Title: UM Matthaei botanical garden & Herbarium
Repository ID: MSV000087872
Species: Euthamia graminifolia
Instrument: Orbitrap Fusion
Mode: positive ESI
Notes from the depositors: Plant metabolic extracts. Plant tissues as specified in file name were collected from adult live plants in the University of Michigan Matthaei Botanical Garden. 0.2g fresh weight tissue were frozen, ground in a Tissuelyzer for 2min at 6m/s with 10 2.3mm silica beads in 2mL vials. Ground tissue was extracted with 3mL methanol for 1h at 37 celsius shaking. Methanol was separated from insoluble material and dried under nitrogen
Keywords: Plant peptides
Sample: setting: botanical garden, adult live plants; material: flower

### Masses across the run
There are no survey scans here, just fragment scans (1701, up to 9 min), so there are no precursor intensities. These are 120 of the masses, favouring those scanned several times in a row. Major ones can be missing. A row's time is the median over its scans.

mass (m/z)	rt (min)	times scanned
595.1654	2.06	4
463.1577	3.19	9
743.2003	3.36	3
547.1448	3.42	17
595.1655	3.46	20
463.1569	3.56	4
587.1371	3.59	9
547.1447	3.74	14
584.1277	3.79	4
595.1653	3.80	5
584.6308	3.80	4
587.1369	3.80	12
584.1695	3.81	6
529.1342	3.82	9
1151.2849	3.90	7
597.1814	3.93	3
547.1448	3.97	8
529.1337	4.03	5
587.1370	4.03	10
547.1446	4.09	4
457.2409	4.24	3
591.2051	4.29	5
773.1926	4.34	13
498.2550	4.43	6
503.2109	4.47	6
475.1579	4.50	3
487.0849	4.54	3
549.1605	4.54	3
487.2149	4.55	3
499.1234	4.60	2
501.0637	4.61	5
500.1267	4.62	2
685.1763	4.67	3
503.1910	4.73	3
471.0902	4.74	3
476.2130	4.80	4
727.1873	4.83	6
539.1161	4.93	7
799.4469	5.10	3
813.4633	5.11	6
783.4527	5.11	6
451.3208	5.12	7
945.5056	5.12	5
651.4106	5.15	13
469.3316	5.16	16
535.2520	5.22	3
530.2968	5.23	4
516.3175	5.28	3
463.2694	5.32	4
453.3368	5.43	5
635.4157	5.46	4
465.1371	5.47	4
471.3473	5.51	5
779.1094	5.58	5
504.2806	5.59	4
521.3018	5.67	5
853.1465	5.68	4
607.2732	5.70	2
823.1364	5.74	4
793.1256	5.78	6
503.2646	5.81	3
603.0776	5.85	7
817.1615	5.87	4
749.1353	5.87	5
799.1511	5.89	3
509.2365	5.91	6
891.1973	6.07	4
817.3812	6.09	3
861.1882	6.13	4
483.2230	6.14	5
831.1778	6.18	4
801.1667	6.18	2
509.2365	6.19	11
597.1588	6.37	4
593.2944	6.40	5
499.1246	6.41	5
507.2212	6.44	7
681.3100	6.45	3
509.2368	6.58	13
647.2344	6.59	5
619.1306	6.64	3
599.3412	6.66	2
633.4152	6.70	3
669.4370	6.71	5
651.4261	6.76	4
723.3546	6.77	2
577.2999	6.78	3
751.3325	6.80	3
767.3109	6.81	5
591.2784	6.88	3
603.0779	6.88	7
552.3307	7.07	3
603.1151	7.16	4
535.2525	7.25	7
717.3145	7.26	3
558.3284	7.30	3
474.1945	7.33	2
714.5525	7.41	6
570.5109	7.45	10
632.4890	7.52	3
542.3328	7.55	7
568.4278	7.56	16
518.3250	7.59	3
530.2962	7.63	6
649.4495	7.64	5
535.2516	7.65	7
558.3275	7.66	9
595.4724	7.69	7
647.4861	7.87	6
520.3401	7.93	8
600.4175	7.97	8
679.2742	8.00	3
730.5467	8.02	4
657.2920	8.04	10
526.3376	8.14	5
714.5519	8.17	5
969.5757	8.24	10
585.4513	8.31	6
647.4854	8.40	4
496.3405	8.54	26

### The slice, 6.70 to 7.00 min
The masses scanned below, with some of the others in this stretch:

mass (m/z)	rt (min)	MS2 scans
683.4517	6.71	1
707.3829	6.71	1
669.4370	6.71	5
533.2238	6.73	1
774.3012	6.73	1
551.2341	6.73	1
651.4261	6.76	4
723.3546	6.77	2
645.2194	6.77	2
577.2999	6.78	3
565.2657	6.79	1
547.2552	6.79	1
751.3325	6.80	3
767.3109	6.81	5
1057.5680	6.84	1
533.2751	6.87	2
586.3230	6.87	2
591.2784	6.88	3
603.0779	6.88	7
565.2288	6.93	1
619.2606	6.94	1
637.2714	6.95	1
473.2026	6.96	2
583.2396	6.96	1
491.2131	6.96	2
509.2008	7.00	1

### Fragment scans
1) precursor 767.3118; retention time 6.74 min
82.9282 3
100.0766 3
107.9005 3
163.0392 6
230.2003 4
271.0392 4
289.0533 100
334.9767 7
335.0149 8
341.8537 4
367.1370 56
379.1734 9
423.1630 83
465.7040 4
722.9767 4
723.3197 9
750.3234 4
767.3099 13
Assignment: Best ion formula, uncertain: C35H52NaO17+. A better scan would help confirm this. (p = 0.72).
Annotated peaks: 163.0392 C9H7O3+; 289.0533 C9H14NaO9+; 367.1370 C16H24NaO8+; 379.1734 C18H28NaO7+; 423.1630 C19H28NaO9+; 723.3197 C34H52NaO15+ (loss of CO2); 767.3099 C35H52NaO17+ precursor

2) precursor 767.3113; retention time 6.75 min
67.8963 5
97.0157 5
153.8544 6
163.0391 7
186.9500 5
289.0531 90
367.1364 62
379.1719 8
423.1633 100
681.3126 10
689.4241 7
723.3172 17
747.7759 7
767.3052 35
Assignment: Best ion formula, uncertain: C35H52NaO17+. A better scan would help confirm this. (p = 0.75).
Annotated peaks: 163.0391 C9H7O3+; 289.0531 C9H14NaO9+; 367.1364 C16H24NaO8+; 379.1719 C18H28NaO7+; 423.1633 C19H28NaO9+; 767.3052 C35H52NaO17+ precursor

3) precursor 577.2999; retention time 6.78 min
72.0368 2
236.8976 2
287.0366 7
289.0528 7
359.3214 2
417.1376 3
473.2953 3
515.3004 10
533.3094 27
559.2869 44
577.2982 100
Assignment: Best ion formula, uncertain: C29H46NaO10+. This ion alone may not settle the call. (p = 0.56).
Annotated peaks: 289.0528 C9H14NaO9+; 515.3004 C28H44NaO7+ (loss of CH2O3); 533.3094 C28H46NaO8+ (loss of CO2); 559.2869 C29H44NaO9+ (loss of H2O); 577.2982 C29H46NaO10+ precursor

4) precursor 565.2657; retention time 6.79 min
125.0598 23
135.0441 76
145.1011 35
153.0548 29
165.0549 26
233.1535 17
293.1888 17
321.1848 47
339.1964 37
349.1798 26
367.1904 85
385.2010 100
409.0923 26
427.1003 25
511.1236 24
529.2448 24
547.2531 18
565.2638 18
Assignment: Composition C29H41O11+; not identified further. (p = 0.93).
Annotated peaks: 125.0598 C7H9O2+; 135.0441 C8H7O2+; 145.1011 C11H13+; 153.0548 C8H9O3+; 165.0549 C9H9O3+; 233.1535 C15H21O2+; 321.1848 C22H25O2+; 339.1964 C22H27O3+; 367.1904 C23H27O4+ (loss of C6H14O7); 385.2010 C23H29O5+ (loss of C6H12O6); 529.2448 C29H37O9+ (loss of 2 H2O); 547.2531 C29H39O10+ (loss of H2O); 565.2638 C29H41O11+ precursor

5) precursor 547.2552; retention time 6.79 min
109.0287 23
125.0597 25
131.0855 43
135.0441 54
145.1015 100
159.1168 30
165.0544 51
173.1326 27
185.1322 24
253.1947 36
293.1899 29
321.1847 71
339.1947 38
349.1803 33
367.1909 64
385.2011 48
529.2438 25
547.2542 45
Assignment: Best ion formula, uncertain: C29H39O10+. (p = 0.83).
Annotated peaks: 109.0287 C6H5O2+; 125.0597 C7H9O2+; 131.0855 C10H11+; 135.0441 C8H7O2+; 145.1015 C11H13+; 159.1168 C12H15+; 165.0544 C9H9O3+; 173.1326 C13H17+; 185.1322 C14H17+; 253.1947 C19H25+; 293.1899 C21H25O+; 321.1847 C22H25O2+; 339.1947 C22H27O3+; 349.1803 C23H25O3+ (loss of C6H14O7); 367.1909 C23H27O4+ (loss of C6H12O6); 385.2011 C23H29O5+ (loss of C6H10O5); 529.2438 C29H37O9+ (loss of H2O); 547.2542 C29H39O10+ precursor

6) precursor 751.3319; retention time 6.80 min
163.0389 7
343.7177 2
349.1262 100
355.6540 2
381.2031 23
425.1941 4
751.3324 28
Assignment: Ranked ion formulas (unconfirmed): C34H56O16P+, score 0.13.

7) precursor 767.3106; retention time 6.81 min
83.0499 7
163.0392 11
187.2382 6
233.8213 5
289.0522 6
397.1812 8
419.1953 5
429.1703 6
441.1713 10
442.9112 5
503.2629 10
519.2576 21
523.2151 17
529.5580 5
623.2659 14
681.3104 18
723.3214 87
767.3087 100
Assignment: Best ion formula, uncertain: C35H52NaO17+. (p = 0.68).
Annotated peaks: 83.0499 C5H7O+; 163.0392 C9H7O3+; 397.1812 C27H25O3+; 523.2151 C24H36NaO11+; 623.2659 C29H44NaO13+ (loss of C6H8O4); 681.3104 C32H50NaO14+ (loss of C3H2O3); 723.3214 C34H52NaO15+ (loss of CO2); 767.3087 C35H52NaO17+ precursor

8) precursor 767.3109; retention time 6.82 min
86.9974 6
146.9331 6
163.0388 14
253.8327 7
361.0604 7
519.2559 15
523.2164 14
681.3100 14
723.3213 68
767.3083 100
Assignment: Best ion formula, uncertain: C35H52NaO17+. (p = 0.68).
Annotated peaks: 163.0388 C9H7O3+; 519.2559 C26H40NaO9+; 681.3100 C32H50NaO14+ (loss of C3H2O3); 723.3213 C34H52NaO15+ (loss of CO2); 767.3083 C35H52NaO17+ precursor

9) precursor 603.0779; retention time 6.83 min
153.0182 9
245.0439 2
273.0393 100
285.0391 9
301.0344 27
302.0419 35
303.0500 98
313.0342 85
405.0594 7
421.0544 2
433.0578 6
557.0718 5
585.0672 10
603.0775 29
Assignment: Composition C30H19O14+; not identified further. (p = 0.99).
Annotated peaks: 153.0182 C7H5O4+; 273.0393 C14H9O6+; 285.0391 C15H9O6+; 301.0344 C15H9O7+; 302.0419 C15H10O7+•; 303.0500 C15H11O7+; 313.0342 C16H9O7+; 405.0594 C22H13O8+ (loss of C8H6O6); 557.0718 C29H17O12+ (loss of CH2O2); 585.0672 C30H17O13+ (loss of H2O); 603.0775 C30H19O14+ precursor

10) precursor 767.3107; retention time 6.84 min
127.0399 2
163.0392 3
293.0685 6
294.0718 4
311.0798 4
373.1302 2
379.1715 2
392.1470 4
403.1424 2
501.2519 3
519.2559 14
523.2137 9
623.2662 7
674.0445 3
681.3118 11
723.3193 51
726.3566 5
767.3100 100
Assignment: Best ion formula, uncertain: C35H52NaO17+. (p = 0.78).
Annotated peaks: 127.0399 C6H7O3+; 163.0392 C9H7O3+; 519.2559 C26H40NaO9+; 523.2137 C24H36NaO11+; 623.2662 C29H44NaO13+ (loss of C6H8O4); 723.3193 C34H52NaO15+ (loss of CO2); 767.3100 C35H52NaO17+ precursor

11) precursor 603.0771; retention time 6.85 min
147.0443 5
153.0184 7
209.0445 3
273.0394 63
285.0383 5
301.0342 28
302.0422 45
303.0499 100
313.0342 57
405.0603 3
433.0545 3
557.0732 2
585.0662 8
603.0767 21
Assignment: Composition C30H19O14+; not identified further. (p = 0.99). Class: Flavonoids.
Annotated peaks: 147.0443 C9H7O2+; 153.0184 C7H5O4+; 273.0394 C14H9O6+; 301.0342 C15H9O7+; 302.0422 C15H10O7+•; 303.0499 C15H11O7+; 313.0342 C16H9O7+; 585.0662 C30H17O13+ (loss of H2O); 603.0767 C30H19O14+ precursor

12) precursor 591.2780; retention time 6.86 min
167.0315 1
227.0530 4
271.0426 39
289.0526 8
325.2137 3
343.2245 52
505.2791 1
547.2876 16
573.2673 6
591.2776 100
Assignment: Likely formula C29H44O11 ([M+Na]+, ion C29H44NaO11+). (p = 0.99).
Annotated peaks: 227.0530 C8H12NaO6+; 271.0426 C9H12NaO8+; 289.0526 C9H14NaO9+; 325.2137 C20H30NaO2+; 343.2245 C20H32NaO3+; 547.2876 C28H44NaO9+ (loss of CO2); 573.2673 C29H42NaO10+ (loss of H2O); 591.2776 C29H44NaO11+ precursor

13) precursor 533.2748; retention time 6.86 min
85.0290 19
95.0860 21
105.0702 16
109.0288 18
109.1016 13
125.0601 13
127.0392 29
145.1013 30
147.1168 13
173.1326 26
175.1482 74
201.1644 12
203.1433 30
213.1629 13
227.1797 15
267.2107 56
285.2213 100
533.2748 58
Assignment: Composition C29H41O9+; not identified further. (p = 0.98).
Annotated peaks: 85.0290 C4H5O2+; 95.0860 C7H11+; 105.0702 C8H9+; 109.0288 C6H5O2+; 109.1016 C8H13+; 125.0601 C7H9O2+; 127.0392 C6H7O3+; 145.1013 C11H13+; 147.1168 C11H15+; 173.1326 C13H17+; 175.1482 C13H19+; 201.1644 C15H21+; 203.1433 C14H19O+; 227.1797 C17H23+; 267.2107 C20H27+; 285.2213 C20H29O+; 533.2748 C29H41O9+ precursor

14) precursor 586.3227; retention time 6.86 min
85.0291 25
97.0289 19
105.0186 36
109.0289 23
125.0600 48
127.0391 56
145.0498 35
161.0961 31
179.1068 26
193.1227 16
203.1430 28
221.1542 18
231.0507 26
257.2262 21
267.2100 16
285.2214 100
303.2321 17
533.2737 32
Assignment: Appears at about the same time as scan 12, and the two masses fit one molecule, C29H44O11, as [M+Na]+ there and [M+NH4]+ here. That would make the ion C29H48NO11+.
Annotated peaks: 85.0291 C4H5O2+; 97.0289 C5H5O2+; 105.0186 C3H5O4+; 109.0289 C6H5O2+; 125.0600 C7H9O2+; 127.0391 C6H7O3+; 145.0498 C6H9O4+; 161.0961 C11H13O+; 179.1068 C11H15O2+; 193.1227 C12H17O2+; 203.1430 C14H19O+; 221.1542 C14H21O2+; 231.0507 C9H11O7+; 257.2262 C19H29+; 285.2214 C20H29O+; 303.2321 C20H31O2+; 533.2737 C29H41O9+ (loss of 2 H2O + NH3)

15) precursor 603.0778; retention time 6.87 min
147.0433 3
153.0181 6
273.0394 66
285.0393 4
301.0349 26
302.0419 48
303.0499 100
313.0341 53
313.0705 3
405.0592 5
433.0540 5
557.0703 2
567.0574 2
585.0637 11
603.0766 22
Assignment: Composition C30H19O14+; not identified further. (p = 0.99). Class: Flavonoids.
Annotated peaks: 153.0181 C7H5O4+; 273.0394 C14H9O6+; 285.0393 C15H9O6+; 301.0349 C15H9O7+; 302.0419 C15H10O7+•; 303.0499 C15H11O7+; 313.0341 C16H9O7+; 603.0766 C30H19O14+ precursor

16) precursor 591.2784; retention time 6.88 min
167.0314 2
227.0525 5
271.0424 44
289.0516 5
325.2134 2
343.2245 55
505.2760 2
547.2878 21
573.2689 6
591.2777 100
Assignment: Likely formula C29H44O11 ([M+Na]+, ion C29H44NaO11+). (p = 0.99).
Annotated peaks: 227.0525 C8H12NaO6+; 271.0424 C9H12NaO8+; 325.2134 C20H30NaO2+; 343.2245 C20H32NaO3+; 547.2878 C28H44NaO9+ (loss of CO2); 573.2689 C29H42NaO10+ (loss of H2O); 591.2777 C29H44NaO11+ precursor

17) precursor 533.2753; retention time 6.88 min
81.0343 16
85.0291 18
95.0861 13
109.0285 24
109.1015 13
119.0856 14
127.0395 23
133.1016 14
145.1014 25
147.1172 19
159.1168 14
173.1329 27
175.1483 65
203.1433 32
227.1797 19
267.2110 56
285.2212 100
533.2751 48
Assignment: Composition C29H41O9+; not identified further. (p = 0.98).
Annotated peaks: 81.0343 C5H5O+; 85.0291 C4H5O2+; 95.0861 C7H11+; 109.0285 C6H5O2+; 109.1015 C8H13+; 119.0856 C9H11+; 127.0395 C6H7O3+; 133.1016 C10H13+; 145.1014 C11H13+; 147.1172 C11H15+; 159.1168 C12H15+; 173.1329 C13H17+; 175.1483 C13H19+; 203.1433 C14H19O+; 227.1797 C17H23+; 267.2110 C20H27+; 285.2212 C20H29O+; 533.2751 C29H41O9+ precursor

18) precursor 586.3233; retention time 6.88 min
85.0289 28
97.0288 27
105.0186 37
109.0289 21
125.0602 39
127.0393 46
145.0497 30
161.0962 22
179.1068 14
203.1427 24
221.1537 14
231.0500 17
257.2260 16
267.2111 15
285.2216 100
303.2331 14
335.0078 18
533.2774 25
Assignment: Appears at about the same time as scan 12, and the two masses fit one molecule, C29H44O11, as [M+Na]+ there and [M+NH4]+ here. So this ion is probably C29H48NO11+.
Annotated peaks: 85.0289 C4H5O2+; 97.0288 C5H5O2+; 105.0186 C3H5O4+; 109.0289 C6H5O2+; 125.0602 C7H9O2+; 127.0393 C6H7O3+; 145.0497 C6H9O4+; 161.0962 C11H13O+; 179.1068 C11H15O2+; 203.1427 C14H19O+; 221.1537 C14H21O2+; 231.0500 C9H11O7+; 257.2260 C19H29+; 267.2111 C20H27+; 285.2216 C20H29O+; 303.2331 C20H31O2+

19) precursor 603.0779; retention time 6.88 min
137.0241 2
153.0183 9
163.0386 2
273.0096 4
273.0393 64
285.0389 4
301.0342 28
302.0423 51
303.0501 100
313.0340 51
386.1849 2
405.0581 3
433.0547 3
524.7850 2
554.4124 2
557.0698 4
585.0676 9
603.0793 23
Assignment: Composition C30H19O14+; not identified further. (p = 0.99). Class: Flavonoids.
Annotated peaks: 153.0183 C7H5O4+; 273.0393 C14H9O6+; 285.0389 C15H9O6+; 301.0342 C15H9O7+; 302.0423 C15H10O7+•; 303.0501 C15H11O7+; 313.0340 C16H9O7+; 585.0676 C30H17O13+ (loss of H2O); 603.0793 C30H19O14+ precursor

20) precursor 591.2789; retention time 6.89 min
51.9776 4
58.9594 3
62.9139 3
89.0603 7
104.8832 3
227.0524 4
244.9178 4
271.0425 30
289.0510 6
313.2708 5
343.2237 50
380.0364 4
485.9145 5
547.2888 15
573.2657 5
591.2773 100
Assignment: Likely formula C29H44O11 ([M+Na]+, ion C29H44NaO11+). (p = 0.96).
Annotated peaks: 89.0603 C4H9O2+; 227.0524 C8H12NaO6+; 271.0425 C9H12NaO8+; 343.2237 C20H32NaO3+; 547.2888 C28H44NaO9+ (loss of CO2); 573.2657 C29H42NaO10+ (loss of H2O); 591.2773 C29H44NaO11+ precursor

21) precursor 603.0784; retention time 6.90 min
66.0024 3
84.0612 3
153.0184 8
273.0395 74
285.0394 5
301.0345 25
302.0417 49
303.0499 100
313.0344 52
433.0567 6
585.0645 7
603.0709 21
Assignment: Composition C30H19O14+; not identified further. (p = 0.99). Class: Flavonoids.
Annotated peaks: 153.0184 C7H5O4+; 273.0395 C14H9O6+; 285.0394 C15H9O6+; 301.0345 C15H9O7+; 302.0417 C15H10O7+•; 303.0499 C15H11O7+; 313.0344 C16H9O7+; 433.0567 C23H13O9+ (loss of C7H6O5); 603.0709 C30H19O14+ precursor

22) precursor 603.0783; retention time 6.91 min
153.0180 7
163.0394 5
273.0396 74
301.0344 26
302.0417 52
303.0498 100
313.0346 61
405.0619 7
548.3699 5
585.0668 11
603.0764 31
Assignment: Composition C30H19O14+; not identified further. (p = 0.99). Class: Flavonoids.
Annotated peaks: 153.0180 C7H5O4+; 163.0394 C9H7O3+; 273.0396 C14H9O6+; 301.0344 C15H9O7+; 302.0417 C15H10O7+•; 303.0498 C15H11O7+; 313.0346 C16H9O7+; 405.0619 C22H13O8+ (loss of C8H6O6); 585.0668 C30H17O13+ (loss of H2O); 603.0764 C30H19O14+ precursor

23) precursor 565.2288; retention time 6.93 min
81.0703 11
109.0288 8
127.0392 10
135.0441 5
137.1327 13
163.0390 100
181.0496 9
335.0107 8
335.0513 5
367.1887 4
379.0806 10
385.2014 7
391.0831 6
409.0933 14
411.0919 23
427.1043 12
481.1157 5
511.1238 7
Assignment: Best ion formula, uncertain: C28H37O12+. (p = 0.61).
Annotated peaks: 81.0703 C6H9+; 109.0288 C6H5O2+; 127.0392 C6H7O3+; 135.0441 C8H7O2+; 137.1327 C10H17+; 163.0390 C9H7O3+; 181.0496 C9H9O4+; 385.2014 C23H29O5+ (loss of C5H8O7); 411.0919 C18H19O11+ (loss of C10H18O)

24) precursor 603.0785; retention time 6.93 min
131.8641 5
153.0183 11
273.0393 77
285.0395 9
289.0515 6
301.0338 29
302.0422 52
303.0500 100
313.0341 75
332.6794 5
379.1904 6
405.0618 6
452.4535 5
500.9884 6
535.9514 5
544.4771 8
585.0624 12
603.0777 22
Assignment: Composition C30H19O14+; not identified further. (p = 0.99).
Annotated peaks: 153.0183 C7H5O4+; 273.0393 C14H9O6+; 285.0395 C15H9O6+; 301.0338 C15H9O7+; 302.0422 C15H10O7+•; 303.0500 C15H11O7+; 313.0341 C16H9O7+; 405.0618 C22H13O8+ (loss of C8H6O6); 603.0777 C30H19O14+ precursor

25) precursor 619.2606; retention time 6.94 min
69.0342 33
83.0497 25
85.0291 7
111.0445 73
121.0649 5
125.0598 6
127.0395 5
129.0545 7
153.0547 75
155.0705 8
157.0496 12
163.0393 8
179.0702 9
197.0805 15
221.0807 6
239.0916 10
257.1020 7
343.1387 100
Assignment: Best ion formula, uncertain: C28H43O15+. (p = 0.51).
Annotated peaks: 69.0342 C4H5O+; 83.0497 C5H7O+; 85.0291 C4H5O2+; 111.0445 C6H7O2+; 121.0649 C8H9O+; 125.0598 C7H9O2+; 127.0395 C6H7O3+; 129.0545 C6H9O3+; 153.0547 C8H9O3+; 155.0705 C8H11O3+; 157.0496 C7H9O4+; 163.0393 C9H7O3+; 179.0702 C10H11O3+; 197.0805 C10H13O4+; 221.0807 C12H13O4+; 239.0916 C12H15O5+; 257.1020 C12H17O6+; 343.1387 C16H23O8+

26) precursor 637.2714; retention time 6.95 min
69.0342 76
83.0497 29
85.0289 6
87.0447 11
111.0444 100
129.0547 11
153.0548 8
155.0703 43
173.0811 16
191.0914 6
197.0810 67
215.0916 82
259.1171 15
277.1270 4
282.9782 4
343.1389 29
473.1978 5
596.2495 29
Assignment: Low-mass fragments fit 173.0811 C8H13O4+, 155.0703 C8H11O3+, 153.0548 C8H9O3+, 129.0547 C6H9O3+, 111.0444 C6H7O2+, 87.0447 C4H7O2+, 85.0289 C4H5O2+, 83.0497 C5H7O+.

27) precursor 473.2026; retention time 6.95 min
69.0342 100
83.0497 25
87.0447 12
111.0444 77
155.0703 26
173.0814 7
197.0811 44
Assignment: Composition C22H33O11+; not identified further. This ion alone may not settle the call. (p = 0.97).
Annotated peaks: 69.0342 C4H5O+; 83.0497 C5H7O+; 87.0447 C4H7O2+; 111.0444 C6H7O2+; 155.0703 C8H11O3+; 173.0814 C8H13O4+; 197.0811 C10H13O4+

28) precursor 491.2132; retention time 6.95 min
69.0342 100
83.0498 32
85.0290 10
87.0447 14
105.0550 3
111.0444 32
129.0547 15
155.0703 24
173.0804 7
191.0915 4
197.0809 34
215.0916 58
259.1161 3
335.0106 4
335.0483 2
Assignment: Likely formula C22H34O12 ([M+H]+, ion C22H35O12+). (p = 0.73).
Annotated peaks: 69.0342 C4H5O+; 83.0498 C5H7O+; 85.0290 C4H5O2+; 87.0447 C4H7O2+; 111.0444 C6H7O2+; 129.0547 C6H9O3+; 155.0703 C8H11O3+; 173.0804 C8H13O4+; 197.0809 C10H13O4+; 215.0916 C10H15O5+

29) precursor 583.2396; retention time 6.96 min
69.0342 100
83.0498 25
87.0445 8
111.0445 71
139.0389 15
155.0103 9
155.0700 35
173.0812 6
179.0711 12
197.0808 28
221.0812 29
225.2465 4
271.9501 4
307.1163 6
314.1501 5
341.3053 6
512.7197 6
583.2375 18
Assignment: Low-mass fragments fit 173.0812 C8H13O4+, 139.0389 C7H7O3+, 111.0445 C6H7O2+, 87.0445 C4H7O2+, 83.0498 C5H7O+.

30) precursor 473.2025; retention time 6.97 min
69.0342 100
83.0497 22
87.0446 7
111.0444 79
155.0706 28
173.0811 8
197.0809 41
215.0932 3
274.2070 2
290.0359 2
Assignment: Elutes with scan 28, and together they fit one molecule, C22H34O12, as [M+H]+ there and [M+H-H2O]+ here. That would make the ion C22H33O11+.
Annotated peaks: 69.0342 C4H5O+; 83.0497 C5H7O+; 87.0446 C4H7O2+; 111.0444 C6H7O2+; 155.0706 C8H11O3+; 173.0811 C8H13O4+; 197.0809 C10H13O4+

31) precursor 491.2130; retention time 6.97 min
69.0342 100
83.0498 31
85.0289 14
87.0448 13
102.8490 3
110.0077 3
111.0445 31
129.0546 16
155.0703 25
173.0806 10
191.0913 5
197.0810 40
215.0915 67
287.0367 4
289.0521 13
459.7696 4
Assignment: Likely formula C22H34O12 ([M+H]+, ion C22H35O12+). (p = 0.73).
Annotated peaks: 69.0342 C4H5O+; 83.0498 C5H7O+; 85.0289 C4H5O2+; 87.0448 C4H7O2+; 111.0445 C6H7O2+; 129.0546 C6H9O3+; 155.0703 C8H11O3+; 173.0806 C8H13O4+; 191.0913 C8H15O5+; 197.0810 C10H13O4+; 215.0915 C10H15O5+

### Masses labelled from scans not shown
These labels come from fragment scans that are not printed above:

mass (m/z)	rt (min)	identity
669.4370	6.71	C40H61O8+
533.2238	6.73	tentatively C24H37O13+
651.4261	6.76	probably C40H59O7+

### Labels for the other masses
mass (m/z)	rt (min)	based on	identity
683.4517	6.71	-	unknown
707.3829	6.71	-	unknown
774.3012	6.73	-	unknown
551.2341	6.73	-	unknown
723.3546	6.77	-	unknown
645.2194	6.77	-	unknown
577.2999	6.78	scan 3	tentatively C29H46NaO10+
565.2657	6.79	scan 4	C29H41O11+
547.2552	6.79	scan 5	tentatively C29H39O10+
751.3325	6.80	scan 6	unknown
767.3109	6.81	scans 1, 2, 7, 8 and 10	tentatively C35H52NaO17+
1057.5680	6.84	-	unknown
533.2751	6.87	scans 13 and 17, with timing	probably [M+H-2H2O]+ of the molecule that gives 586.3230 (C29H44O11)
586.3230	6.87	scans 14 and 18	probably C29H44O11 [M+NH4]+
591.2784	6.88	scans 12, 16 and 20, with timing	probably [M+Na]+ of the molecule that gives 586.3230 (C29H44O11)
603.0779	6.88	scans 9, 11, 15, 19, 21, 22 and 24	C30H19O14+
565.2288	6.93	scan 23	tentatively C28H37O12+
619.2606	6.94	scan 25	tentatively C28H43O15+
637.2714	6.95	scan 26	unknown
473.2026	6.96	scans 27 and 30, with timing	probably [M+H-H2O]+ of the molecule that gives 491.2131 (C22H34O12)
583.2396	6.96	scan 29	unknown
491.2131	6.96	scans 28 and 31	probably C22H34O12 [M+H]+
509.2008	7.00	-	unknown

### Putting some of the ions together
- At 6.87 min, 3 masses probably come from one molecule, C29H44O11: 586.3230 [M+NH4]+, 591.2784 [M+Na]+ and 533.2751 [M+H-2H2O]+.
- At 6.96 min, 2 masses probably come from one molecule, C22H34O12: 491.2131 [M+H]+ and 473.2026 [M+H-H2O]+.